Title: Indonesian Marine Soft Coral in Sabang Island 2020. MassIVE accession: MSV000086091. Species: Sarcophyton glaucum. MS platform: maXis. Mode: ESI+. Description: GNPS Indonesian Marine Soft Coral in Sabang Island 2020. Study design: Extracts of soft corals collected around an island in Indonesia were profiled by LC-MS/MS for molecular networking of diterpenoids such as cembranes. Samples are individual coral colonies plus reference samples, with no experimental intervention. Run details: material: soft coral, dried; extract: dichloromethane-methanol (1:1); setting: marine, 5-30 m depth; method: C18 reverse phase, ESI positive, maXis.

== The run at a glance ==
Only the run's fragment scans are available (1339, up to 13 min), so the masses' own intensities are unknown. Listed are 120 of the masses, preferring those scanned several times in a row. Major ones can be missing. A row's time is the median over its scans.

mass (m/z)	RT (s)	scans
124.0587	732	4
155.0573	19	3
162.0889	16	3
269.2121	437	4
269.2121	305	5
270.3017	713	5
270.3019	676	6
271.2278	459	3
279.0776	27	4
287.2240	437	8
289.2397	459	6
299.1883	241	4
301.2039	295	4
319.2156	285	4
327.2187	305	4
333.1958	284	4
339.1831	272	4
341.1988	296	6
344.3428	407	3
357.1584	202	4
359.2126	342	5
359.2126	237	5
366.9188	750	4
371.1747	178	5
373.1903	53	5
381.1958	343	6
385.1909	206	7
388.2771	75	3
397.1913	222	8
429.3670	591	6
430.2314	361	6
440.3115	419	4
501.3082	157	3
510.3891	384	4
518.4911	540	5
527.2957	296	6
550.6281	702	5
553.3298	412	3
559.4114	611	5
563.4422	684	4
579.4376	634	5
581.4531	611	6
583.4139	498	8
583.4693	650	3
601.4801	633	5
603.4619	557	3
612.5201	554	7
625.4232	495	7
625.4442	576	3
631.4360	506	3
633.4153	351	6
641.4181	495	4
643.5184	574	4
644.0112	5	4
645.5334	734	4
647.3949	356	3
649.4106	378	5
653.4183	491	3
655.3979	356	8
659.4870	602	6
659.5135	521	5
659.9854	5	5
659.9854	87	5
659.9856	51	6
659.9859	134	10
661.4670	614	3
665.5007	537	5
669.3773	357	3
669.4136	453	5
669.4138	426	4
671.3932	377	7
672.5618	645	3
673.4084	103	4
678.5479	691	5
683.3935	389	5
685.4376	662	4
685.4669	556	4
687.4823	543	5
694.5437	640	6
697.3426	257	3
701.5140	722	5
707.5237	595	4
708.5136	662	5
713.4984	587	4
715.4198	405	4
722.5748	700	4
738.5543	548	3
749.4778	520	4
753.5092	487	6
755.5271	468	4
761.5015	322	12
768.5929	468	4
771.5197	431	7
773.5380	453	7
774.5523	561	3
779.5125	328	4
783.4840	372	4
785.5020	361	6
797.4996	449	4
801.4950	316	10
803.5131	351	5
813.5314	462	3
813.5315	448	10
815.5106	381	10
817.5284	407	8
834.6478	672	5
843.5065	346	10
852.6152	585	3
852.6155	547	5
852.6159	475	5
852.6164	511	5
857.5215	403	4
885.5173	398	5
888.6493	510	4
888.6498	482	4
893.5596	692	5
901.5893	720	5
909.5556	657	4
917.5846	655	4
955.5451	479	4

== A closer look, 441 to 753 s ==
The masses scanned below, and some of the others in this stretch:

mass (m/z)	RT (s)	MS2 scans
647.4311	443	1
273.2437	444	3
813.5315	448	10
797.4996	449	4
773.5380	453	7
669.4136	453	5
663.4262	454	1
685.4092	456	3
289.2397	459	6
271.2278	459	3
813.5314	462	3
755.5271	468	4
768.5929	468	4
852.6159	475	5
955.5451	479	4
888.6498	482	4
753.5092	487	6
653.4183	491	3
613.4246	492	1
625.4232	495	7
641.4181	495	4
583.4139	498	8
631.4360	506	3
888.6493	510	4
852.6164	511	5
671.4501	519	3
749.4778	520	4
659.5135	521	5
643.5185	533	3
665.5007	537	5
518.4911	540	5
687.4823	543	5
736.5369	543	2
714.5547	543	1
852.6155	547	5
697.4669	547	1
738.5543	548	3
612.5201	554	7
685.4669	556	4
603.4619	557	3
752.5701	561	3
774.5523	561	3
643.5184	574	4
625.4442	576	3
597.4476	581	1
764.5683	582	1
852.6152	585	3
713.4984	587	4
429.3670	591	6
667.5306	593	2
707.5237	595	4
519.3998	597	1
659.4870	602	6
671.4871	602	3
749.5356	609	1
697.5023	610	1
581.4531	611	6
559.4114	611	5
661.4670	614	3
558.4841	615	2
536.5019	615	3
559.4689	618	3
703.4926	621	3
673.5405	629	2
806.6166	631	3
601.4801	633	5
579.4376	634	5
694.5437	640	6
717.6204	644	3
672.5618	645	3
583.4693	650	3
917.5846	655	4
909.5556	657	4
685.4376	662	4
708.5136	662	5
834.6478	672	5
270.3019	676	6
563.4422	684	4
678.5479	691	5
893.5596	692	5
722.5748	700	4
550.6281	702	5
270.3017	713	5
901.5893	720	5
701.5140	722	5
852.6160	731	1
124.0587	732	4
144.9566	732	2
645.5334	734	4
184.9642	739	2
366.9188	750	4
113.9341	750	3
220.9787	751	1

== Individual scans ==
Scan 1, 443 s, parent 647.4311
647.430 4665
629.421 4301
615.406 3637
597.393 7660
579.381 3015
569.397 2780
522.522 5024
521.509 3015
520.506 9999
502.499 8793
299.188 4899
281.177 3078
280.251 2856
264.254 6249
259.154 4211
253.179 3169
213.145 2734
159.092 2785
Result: Mass differences fit H2O to 629.421. By mass alone: 159.092 C10H11N2+. Possible markers: 159.092 (tryptophan immonium). No formula scored well. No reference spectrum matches.

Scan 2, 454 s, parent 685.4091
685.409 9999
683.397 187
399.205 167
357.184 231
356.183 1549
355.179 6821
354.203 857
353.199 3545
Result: Ion formula C41H58NaO7+; adduct and structure open. Another ion of the same compound would help confirm this.

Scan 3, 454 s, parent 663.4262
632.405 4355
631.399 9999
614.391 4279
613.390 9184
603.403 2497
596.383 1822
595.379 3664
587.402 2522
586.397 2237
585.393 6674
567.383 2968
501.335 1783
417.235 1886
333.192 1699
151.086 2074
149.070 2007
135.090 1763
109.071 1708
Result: C41H59O7+; most likely C41H58O7 as [M+H]+. No structure assigned.

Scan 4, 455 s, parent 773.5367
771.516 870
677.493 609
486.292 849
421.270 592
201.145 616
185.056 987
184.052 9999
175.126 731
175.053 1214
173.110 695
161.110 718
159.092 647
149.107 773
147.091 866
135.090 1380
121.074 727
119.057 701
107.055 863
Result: By mass alone: 159.092 C10H11N2+, 149.107 C9H13N2+. No formula scored well. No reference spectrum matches.

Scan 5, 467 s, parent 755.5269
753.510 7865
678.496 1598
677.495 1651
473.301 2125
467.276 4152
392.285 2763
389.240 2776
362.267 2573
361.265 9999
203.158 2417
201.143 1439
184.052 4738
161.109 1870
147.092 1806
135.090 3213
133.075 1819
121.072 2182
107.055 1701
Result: By mass alone: 147.092 C9H11N2+, 133.075 C8H9N2+. No formula scored well. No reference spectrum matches.

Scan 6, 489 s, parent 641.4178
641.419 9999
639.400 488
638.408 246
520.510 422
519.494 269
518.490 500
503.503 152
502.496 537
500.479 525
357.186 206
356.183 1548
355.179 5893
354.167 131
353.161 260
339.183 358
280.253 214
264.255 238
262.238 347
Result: Candidate ion formulas, none certain: C37H57N2O7+ 0.12. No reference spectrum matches.

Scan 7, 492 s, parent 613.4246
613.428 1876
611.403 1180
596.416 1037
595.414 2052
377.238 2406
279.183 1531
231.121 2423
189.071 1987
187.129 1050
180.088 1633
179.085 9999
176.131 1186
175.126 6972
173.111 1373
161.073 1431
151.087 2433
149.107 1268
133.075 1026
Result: Mass differences fit H2O to 595.414. By mass alone: 151.087 C8H11N2O+, 149.107 C9H13N2+. No formula scored well. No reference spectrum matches.

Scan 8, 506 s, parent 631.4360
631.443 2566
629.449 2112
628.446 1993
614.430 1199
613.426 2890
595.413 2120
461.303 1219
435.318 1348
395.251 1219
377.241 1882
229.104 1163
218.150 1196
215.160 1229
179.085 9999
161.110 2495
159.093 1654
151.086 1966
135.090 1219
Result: Mass differences fit H2O to 613.426, 2 H2O to 595.413. By mass alone: 151.086 C8H11N2O+. No formula scored well. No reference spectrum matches.

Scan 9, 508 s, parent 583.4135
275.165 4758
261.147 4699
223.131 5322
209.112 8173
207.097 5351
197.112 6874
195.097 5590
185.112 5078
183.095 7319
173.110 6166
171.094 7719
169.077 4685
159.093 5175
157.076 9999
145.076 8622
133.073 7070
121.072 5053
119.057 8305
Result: By mass alone: 157.076 C10H9N2+, 145.076 C9H9N2+. No formula scored well. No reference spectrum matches.

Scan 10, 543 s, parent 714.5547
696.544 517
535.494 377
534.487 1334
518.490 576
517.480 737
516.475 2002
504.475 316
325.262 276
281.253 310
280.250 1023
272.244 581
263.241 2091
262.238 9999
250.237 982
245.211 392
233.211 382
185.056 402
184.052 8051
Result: Likely the lipid HexCer 34:2;O3 (C40H75NO9, [M+H]+). Confidence 0.76.
Peak assignments: m/z 534.487 C34H64NO3+ (loss of C6H12O6); m/z 262.238 C14H32NO3+; m/z 184.052 C12H8O2+•

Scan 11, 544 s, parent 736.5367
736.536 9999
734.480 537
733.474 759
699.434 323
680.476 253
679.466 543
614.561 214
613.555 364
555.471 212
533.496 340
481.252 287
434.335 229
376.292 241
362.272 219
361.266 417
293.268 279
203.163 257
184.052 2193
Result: Elutes with scan 10, and the two masses fit one molecule, C40H75NO9, as [M+H]+ there and [M+Na]+ here. So this ion is probably C40H75NNaO9+.

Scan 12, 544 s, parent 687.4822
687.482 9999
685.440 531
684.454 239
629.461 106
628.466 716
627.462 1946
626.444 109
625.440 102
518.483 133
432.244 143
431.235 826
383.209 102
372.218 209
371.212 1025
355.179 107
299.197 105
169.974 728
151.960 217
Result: Ion formula probably C39H68NaO8+.

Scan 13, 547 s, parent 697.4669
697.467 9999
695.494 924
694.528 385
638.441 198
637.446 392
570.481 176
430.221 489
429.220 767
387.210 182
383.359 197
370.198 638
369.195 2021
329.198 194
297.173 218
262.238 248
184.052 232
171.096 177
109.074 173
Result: Mass differences fit C2H4O2 to 637.446. No formula scored well. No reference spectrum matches.

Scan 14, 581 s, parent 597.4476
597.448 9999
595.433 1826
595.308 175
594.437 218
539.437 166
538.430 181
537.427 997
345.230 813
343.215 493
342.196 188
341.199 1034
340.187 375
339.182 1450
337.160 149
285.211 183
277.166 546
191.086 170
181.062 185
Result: Mass differences fit C2H4O2 to 537.427. No formula scored well. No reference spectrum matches.

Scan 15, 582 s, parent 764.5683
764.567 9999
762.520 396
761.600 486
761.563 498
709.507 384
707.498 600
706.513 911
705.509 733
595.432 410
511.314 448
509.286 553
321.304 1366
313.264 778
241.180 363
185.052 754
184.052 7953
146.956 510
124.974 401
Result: Likely the lipid HexCer 36:2;O3 (C42H79NO9, [M+Na]+). Another ion of the same compound would help confirm this. Confidence 0.88.
Peak assignments: m/z 764.567 C42H79NNaO9+ (precursor); m/z 241.180 C14H25O3+; m/z 184.052 C12H8O2+•

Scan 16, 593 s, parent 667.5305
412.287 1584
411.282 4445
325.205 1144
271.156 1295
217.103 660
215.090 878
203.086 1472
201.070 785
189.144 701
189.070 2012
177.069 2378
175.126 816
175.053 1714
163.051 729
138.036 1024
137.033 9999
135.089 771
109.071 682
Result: No formula scored well. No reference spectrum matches.

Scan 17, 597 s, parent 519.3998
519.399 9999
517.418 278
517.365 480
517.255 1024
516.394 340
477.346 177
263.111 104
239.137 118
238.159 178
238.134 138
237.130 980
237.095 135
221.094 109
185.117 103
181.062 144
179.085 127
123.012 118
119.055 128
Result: No formula scored well. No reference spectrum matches.

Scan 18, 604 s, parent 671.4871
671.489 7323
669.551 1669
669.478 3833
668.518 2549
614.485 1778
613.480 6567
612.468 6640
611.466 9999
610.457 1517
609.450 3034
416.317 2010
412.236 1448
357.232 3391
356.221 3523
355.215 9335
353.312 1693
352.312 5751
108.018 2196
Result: Ion formula probably C39H68NaO7+. This scan alone may not settle the call.

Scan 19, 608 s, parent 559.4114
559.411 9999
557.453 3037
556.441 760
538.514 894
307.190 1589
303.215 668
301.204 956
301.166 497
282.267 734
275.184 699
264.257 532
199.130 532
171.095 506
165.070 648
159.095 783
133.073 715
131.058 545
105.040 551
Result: No formula scored well. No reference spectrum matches.

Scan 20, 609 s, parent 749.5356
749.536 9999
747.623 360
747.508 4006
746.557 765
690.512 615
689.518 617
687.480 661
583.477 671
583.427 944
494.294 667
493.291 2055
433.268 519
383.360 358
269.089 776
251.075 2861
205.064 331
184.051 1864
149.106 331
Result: No formula scored well. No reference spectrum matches.

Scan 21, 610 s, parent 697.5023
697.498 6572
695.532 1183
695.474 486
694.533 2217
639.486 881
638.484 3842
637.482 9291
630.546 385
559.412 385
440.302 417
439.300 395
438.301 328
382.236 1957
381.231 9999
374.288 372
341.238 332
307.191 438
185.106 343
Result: Ion formula probably C41H70NaO7+.

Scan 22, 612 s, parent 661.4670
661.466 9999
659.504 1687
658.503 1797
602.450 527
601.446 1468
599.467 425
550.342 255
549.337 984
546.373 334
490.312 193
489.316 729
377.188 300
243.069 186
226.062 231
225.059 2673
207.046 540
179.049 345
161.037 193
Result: Ion formula probably C37H66NaO8+.

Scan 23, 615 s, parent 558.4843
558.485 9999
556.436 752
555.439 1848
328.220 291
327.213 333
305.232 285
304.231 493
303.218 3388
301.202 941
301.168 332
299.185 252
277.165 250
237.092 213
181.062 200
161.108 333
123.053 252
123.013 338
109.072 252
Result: By mass alone: 161.108 C10H13N2+. No formula scored well. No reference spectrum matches.

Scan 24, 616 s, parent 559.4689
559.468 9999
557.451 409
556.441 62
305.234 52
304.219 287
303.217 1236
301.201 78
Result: Candidate ion formulas, none certain: C31H63N2O6+ 0.43. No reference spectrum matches.

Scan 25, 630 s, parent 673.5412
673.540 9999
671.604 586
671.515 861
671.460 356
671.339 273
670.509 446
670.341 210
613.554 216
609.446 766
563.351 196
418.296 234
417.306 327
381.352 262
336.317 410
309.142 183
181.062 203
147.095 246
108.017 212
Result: Ion formula probably C42H73O6+.

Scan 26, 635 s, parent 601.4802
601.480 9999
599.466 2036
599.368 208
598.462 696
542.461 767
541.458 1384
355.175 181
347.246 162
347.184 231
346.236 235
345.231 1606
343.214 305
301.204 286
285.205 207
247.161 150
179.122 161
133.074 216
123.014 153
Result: Mass differences fit C2H4O2 to 541.458. No formula scored well. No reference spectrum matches.

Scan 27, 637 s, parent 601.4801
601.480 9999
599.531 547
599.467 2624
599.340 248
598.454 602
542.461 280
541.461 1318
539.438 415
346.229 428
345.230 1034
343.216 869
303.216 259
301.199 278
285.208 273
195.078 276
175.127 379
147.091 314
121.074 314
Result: By mass alone: 147.091 C9H11N2+. No formula scored well. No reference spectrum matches.

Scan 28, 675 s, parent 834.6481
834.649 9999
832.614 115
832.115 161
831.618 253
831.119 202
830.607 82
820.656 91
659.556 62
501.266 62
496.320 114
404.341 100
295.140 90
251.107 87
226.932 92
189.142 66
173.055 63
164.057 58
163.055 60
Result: By mass alone: 164.057 C6H6N5O+, 163.055 C13H7+. No formula scored well. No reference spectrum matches.

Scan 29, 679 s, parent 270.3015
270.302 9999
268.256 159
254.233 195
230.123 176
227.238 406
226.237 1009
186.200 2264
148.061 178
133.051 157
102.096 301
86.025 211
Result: No formula scored well. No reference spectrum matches.

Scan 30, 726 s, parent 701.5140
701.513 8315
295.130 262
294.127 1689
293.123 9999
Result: Candidate ion formulas, none certain: C38H73N2O7S+ 0.13. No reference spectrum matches.

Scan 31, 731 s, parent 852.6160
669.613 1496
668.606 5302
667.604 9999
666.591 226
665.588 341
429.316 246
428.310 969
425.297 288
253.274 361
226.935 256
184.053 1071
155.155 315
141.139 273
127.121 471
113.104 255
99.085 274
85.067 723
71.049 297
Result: Ion formula probably C48H87NO9P+. Confidence 0.52.
Peak assignments: m/z 667.604 C45H79O3+ (loss of C3H8NO6P)

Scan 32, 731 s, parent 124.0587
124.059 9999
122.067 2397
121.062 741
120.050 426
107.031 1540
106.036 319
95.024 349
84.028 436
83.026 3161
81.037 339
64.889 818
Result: Mass differences fit NH3 to 107.031. No formula scored well. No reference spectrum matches.

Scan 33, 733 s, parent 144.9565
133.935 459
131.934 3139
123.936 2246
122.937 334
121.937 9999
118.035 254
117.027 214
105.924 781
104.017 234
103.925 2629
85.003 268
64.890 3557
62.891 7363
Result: Reads as inorganic or metal-containing ion. Confidence 0.80.

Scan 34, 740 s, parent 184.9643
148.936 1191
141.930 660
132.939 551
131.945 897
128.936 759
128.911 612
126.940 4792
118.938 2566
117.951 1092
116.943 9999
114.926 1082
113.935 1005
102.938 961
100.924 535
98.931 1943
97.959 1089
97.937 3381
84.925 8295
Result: Reads as inorganic or metal-containing ion. Confidence 0.80.

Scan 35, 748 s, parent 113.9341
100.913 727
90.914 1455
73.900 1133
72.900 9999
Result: Reads as inorganic or metal-containing ion. Confidence 0.80.

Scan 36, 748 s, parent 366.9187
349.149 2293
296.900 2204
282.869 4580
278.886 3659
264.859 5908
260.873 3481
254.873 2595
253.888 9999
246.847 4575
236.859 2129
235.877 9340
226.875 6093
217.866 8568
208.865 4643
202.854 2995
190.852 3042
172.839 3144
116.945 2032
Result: Reads as inorganic or metal-containing ion. Confidence 0.80.

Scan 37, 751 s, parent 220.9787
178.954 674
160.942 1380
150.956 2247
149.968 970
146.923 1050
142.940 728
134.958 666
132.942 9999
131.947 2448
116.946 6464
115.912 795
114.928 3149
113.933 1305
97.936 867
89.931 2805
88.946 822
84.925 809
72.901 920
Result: Reads as inorganic or metal-containing ion. Confidence 0.80.

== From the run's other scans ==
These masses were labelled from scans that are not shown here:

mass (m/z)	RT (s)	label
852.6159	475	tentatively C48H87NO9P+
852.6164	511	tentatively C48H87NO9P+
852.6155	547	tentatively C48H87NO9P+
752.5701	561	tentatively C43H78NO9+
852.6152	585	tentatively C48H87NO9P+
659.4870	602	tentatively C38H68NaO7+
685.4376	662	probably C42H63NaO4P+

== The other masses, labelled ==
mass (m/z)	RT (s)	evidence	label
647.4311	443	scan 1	unassigned
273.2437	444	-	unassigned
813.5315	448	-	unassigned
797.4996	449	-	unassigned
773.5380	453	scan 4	unassigned
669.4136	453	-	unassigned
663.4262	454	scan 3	probably C41H58O7 [M+H]+
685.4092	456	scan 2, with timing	probably [M+Na]+ of the molecule that gives 663.4262 (C41H58O7)
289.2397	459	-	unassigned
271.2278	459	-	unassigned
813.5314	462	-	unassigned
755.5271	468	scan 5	unassigned
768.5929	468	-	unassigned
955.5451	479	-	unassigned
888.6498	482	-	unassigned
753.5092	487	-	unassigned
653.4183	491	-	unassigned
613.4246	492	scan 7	unassigned
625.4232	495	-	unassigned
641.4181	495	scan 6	unassigned
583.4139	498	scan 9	unassigned
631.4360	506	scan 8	unassigned
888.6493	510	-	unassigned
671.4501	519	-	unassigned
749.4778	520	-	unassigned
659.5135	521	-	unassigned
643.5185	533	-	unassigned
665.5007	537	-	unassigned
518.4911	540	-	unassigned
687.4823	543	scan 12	tentatively C39H68NaO8+
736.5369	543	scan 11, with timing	probably [M+Na]+ of the molecule that gives 714.5547 (likely HexCer 34:2;O3)
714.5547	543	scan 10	likely HexCer 34:2;O3, C40H75NO9 [M+H]+
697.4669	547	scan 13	unassigned
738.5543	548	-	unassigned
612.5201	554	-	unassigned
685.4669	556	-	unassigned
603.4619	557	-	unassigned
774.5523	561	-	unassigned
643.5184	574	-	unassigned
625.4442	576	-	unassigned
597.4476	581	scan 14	unassigned
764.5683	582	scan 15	likely HexCer 36:2;O3, C42H79NO9 [M+Na]+
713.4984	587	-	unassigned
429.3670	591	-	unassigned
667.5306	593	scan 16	unassigned
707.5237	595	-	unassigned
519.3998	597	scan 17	unassigned
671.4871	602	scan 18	tentatively C39H68NaO7+
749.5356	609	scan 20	unassigned
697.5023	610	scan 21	tentatively C41H70NaO7+
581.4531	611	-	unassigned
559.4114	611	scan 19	unassigned
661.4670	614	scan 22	tentatively C37H66NaO8+
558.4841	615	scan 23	unassigned
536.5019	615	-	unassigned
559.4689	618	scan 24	unassigned
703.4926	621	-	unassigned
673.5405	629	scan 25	tentatively C42H73O6+
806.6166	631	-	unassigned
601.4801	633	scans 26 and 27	unassigned
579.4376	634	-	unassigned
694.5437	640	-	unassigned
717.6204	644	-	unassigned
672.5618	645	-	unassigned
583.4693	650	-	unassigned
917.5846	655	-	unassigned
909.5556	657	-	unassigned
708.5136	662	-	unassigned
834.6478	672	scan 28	unassigned
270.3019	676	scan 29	unassigned
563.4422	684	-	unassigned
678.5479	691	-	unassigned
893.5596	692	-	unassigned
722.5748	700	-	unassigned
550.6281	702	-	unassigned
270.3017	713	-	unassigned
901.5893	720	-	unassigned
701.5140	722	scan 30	unassigned
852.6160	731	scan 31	tentatively C48H87NO9P+
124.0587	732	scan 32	unassigned
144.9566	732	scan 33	probably an inorganic or metal-containing ion
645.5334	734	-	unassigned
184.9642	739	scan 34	probably an inorganic or metal-containing ion
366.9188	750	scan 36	probably an inorganic or metal-containing ion
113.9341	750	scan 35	probably an inorganic or metal-containing ion
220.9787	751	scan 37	probably an inorganic or metal-containing ion

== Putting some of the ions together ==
- At 454 s, 2 masses probably come from one molecule, C41H58O7: 663.4262 [M+H]+ and 685.4092 [M+Na]+.
- At 543 s, 2 masses probably come from one molecule, likely HexCer 34:2;O3 (C40H75NO9): 714.5547 [M+H]+ and 736.5369 [M+Na]+.